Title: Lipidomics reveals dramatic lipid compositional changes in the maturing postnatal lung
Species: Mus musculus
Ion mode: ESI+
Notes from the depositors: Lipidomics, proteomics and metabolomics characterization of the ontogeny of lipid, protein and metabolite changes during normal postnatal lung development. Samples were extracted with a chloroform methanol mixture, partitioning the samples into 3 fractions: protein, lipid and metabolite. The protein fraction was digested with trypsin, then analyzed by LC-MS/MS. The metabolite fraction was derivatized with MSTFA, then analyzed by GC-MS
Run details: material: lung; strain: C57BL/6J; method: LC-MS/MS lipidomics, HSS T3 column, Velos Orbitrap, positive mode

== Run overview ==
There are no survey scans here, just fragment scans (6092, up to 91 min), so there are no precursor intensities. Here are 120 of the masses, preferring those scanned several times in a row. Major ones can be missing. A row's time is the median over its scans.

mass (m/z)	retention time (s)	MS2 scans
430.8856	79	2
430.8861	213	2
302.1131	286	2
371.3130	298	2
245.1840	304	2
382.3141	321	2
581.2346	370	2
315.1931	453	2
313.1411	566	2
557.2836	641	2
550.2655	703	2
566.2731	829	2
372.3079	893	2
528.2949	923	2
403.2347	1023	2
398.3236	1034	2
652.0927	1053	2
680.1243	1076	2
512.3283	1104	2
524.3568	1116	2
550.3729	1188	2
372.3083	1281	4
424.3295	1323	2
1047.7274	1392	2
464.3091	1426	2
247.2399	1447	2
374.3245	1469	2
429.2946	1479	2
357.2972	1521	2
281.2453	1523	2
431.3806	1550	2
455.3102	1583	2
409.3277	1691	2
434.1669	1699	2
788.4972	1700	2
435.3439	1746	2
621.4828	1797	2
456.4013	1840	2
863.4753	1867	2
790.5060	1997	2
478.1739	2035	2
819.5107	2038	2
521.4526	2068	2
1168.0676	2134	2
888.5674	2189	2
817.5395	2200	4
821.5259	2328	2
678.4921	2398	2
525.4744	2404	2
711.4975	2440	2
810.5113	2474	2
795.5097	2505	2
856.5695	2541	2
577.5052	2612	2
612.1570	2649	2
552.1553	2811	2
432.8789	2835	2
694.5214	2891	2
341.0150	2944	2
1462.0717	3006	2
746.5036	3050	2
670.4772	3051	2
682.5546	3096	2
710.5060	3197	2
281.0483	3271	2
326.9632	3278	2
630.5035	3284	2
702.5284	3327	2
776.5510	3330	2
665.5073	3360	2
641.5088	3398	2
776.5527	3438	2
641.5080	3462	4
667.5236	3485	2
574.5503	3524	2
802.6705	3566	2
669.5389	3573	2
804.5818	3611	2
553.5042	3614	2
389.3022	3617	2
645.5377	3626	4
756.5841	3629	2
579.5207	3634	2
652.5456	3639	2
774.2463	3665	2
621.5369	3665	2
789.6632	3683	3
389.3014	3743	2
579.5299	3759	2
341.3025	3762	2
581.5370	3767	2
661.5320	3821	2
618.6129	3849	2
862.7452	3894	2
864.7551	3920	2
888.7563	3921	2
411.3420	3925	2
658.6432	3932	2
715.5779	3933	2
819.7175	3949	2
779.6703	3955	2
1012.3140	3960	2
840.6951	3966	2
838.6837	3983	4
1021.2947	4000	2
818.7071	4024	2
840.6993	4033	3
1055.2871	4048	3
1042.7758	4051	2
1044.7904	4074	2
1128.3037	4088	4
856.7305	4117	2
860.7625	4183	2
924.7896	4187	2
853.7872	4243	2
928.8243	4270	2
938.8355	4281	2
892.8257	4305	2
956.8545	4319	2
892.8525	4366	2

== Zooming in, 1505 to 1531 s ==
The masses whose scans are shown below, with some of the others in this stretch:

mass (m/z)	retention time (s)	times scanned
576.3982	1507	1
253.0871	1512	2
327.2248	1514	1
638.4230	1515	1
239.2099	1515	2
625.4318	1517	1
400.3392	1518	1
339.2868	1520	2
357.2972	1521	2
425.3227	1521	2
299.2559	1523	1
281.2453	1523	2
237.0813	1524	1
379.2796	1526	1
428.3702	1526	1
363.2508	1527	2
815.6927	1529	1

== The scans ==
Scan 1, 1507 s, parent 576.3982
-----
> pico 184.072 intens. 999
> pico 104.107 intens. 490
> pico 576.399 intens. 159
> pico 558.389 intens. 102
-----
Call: Fragments: 558.389 C30H57NO6P+, 184.072 C5H15NO4P+, 104.107 C5H14NO+. [M+H]+ of LPC 22:2, C30H58NO7P (rule-based lipid annotation).

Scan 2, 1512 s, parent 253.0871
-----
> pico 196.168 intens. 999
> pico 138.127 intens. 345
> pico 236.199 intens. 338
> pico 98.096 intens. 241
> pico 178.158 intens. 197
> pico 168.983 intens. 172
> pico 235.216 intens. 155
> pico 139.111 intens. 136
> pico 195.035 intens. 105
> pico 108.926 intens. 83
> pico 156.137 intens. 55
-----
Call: By mass alone: 139.111 C9H15O+.

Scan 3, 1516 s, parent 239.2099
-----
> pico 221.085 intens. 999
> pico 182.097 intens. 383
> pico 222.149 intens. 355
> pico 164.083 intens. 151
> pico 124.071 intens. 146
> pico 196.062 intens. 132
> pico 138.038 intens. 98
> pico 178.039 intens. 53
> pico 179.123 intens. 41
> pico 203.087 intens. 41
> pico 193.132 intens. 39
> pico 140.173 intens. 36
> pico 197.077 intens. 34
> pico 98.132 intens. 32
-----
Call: The ion is C14H27N2O+. This scan alone may not settle the call. Much of the strong signal is not assigned to this ion.

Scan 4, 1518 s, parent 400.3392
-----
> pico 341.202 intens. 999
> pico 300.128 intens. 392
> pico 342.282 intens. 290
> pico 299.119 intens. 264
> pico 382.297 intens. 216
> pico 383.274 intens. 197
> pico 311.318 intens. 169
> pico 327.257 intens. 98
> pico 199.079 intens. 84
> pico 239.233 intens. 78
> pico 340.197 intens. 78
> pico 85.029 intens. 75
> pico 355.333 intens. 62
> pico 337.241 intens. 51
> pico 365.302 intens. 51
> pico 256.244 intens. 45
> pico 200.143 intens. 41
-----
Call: Tentative composition C23H46NO4+. Much of the strong signal is not assigned to this ion.

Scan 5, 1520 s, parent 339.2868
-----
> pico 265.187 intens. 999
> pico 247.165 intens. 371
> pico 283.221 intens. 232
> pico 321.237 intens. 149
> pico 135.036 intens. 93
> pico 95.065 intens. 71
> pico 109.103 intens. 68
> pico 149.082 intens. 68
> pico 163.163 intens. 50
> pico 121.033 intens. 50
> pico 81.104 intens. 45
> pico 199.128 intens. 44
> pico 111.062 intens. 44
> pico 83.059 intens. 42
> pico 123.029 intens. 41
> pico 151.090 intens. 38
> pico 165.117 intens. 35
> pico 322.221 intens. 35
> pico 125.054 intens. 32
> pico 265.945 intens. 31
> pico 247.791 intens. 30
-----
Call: The ion is C21H39O3+. This scan alone may not settle the call. Much of the strong signal is not assigned to this ion.

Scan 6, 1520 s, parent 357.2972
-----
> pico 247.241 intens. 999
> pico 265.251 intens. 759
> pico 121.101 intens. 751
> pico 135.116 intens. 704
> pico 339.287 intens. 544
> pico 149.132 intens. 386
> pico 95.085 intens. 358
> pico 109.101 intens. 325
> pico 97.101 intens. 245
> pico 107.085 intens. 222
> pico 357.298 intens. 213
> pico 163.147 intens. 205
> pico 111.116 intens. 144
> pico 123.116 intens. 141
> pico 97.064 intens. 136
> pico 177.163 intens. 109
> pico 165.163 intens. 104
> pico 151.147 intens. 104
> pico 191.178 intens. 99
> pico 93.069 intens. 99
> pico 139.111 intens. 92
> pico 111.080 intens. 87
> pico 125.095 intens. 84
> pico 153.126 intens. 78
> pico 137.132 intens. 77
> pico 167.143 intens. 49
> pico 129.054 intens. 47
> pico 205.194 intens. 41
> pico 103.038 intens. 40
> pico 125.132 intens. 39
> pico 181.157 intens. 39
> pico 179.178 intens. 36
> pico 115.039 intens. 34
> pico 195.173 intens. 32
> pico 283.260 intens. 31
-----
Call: Fragments: 265.251 C18H33O+, 247.241 C18H31+. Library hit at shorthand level: MG 18:1 | C21H40O4 | [M+H]+. Double-bond position and branching are not determined. (monoacylglycerol)

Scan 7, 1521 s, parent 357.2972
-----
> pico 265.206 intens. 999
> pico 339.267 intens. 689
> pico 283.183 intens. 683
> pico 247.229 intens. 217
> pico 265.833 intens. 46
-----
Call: The ion is C21H41O4+. This scan alone may not settle the call. Much of the strong signal is not assigned to this ion.

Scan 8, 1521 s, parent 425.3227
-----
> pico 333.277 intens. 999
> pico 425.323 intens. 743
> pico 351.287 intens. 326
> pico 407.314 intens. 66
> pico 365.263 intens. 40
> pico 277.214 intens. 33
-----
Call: Ion C25H45O5+, likely [M+H]+ of C25H44O5; structure open. Estimated probability 0.97. Likely class: Fatty Acyls.
Ranked candidates for C25H44O5 [M+H]+: CCCCCc1oc(CCCCCCCCCCC(=O)OCC(O)CO)c(C)c1C (in silico) 0.16; CCCCCc1oc(CCCCCCCCCCC(=O)OC(CO)CO)c(C)c1C (in silico) 0.05; none of these 0.79

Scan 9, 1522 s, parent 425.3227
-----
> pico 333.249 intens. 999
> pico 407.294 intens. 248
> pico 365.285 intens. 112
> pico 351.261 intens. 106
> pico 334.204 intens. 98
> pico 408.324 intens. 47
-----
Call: The ion is C25H45O5+. This scan alone may not settle the call. Much of the strong signal is not assigned to this ion.

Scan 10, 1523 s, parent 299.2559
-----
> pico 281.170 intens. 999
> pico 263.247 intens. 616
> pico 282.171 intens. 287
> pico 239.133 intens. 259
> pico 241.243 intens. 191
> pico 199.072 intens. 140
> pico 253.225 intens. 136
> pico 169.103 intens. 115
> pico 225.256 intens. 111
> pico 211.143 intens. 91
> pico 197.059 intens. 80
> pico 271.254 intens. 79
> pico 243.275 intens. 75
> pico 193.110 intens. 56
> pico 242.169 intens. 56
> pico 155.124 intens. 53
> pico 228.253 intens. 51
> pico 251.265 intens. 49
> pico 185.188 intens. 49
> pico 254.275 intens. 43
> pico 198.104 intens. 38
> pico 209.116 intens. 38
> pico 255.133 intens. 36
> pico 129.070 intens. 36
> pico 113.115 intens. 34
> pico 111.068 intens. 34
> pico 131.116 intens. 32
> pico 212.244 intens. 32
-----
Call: Tentative composition C18H35O3+. Another ion of the same compound would help confirm this. Much of the strong signal is not assigned to this ion.

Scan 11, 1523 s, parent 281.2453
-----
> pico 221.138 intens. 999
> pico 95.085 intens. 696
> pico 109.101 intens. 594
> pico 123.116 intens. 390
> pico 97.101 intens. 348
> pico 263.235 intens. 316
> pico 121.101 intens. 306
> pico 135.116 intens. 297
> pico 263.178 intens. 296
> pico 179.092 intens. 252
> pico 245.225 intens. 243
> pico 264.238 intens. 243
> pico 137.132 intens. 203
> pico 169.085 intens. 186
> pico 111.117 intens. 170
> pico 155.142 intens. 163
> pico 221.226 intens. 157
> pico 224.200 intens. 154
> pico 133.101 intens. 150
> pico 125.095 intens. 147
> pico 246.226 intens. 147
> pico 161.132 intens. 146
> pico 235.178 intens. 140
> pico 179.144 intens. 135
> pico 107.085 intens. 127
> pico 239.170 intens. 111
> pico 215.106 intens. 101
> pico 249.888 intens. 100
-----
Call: Fragment formulas: 109.101 C8H13+, 95.085 C7H11+. The ion is C18H33O2+. Estimated probability 1.00.

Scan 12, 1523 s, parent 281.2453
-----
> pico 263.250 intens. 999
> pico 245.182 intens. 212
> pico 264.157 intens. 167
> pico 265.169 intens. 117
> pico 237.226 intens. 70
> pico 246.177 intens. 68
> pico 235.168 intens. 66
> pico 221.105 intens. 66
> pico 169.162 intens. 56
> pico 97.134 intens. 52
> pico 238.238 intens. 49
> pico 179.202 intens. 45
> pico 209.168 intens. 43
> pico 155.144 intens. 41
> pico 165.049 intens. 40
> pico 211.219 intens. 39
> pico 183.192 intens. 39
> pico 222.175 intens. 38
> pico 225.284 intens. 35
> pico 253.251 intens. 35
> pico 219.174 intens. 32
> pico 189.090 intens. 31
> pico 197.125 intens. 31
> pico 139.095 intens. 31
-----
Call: The ion is C18H33O2+. This scan alone may not settle the call. Much of the strong signal is not assigned to this ion.

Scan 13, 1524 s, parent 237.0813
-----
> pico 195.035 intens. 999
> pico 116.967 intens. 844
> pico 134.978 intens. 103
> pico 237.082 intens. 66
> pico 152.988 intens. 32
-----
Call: Reads as inorganic or metal-containing ion. Estimated probability 0.93.

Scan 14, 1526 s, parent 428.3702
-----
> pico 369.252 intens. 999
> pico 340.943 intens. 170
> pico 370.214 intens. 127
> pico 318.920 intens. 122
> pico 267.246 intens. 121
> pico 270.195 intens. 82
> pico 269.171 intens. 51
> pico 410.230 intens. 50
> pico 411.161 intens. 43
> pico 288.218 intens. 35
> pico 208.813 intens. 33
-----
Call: Tentative composition C25H50NO4+. Much of the strong signal is not assigned to this ion.

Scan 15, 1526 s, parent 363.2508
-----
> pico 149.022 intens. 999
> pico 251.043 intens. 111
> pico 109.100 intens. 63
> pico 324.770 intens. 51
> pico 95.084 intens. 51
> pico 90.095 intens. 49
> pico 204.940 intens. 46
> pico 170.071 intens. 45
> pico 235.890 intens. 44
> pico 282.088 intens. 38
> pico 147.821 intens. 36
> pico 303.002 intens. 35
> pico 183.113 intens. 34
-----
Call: Formula candidates: C22H35O4+, score 0.54. If right, neutral C22H34O4, [M+H]+. By mass alone: 109.100 C8H13+, 95.084 C7H11+.

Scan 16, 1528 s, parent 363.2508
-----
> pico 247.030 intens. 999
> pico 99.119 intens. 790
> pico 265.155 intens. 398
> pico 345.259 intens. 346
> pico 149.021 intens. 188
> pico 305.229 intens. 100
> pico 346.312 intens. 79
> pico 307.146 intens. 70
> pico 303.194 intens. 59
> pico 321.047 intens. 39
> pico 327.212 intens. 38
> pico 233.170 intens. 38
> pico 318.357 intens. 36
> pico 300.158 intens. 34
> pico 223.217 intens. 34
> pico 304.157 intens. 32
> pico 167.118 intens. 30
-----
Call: Tentative composition C22H35O4+. This scan alone may not settle the call. Much of the strong signal is not assigned to this ion.

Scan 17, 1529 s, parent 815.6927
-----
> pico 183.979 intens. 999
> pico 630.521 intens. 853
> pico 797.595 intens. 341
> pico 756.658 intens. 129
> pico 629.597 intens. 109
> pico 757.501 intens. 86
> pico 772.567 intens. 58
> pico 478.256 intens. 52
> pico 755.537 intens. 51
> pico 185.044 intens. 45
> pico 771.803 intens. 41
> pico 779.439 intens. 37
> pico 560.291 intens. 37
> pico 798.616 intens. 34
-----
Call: Tentative composition C47H96N2O6P+.

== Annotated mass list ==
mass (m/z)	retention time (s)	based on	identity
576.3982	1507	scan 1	LPC 22:2, C30H58NO7P [M+H]+
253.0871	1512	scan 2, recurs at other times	unknown (perhaps background, or a peak's tail)
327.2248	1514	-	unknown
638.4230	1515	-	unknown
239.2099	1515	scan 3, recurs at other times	probably C14H27N2O+ (the spectrum may be mixed) (perhaps background, or a peak's tail)
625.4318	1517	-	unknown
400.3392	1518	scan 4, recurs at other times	tentatively C23H46NO4+ (the spectrum may be mixed) (perhaps background, or a peak's tail)
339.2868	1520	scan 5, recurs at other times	probably C21H39O3+ (the spectrum may be mixed) (perhaps background, or a peak's tail)
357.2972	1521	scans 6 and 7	putatively MG 18:1, C21H40O4 [M+H]+
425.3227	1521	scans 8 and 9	probably C25H44O5 [M+H]+
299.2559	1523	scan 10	tentatively C18H35O3+ (the spectrum may be mixed)
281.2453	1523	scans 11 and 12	C18H33O2+
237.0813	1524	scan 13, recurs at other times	probably an inorganic or metal-containing ion (perhaps background, or a peak's tail)
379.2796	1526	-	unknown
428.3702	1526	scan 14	tentatively C25H50NO4+ (the spectrum may be mixed)
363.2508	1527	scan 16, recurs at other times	tentatively C22H35O4+ (the spectrum may be mixed) (perhaps background, or a peak's tail)
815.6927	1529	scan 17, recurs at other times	tentatively C47H96N2O6P+ (perhaps background, or a peak's tail)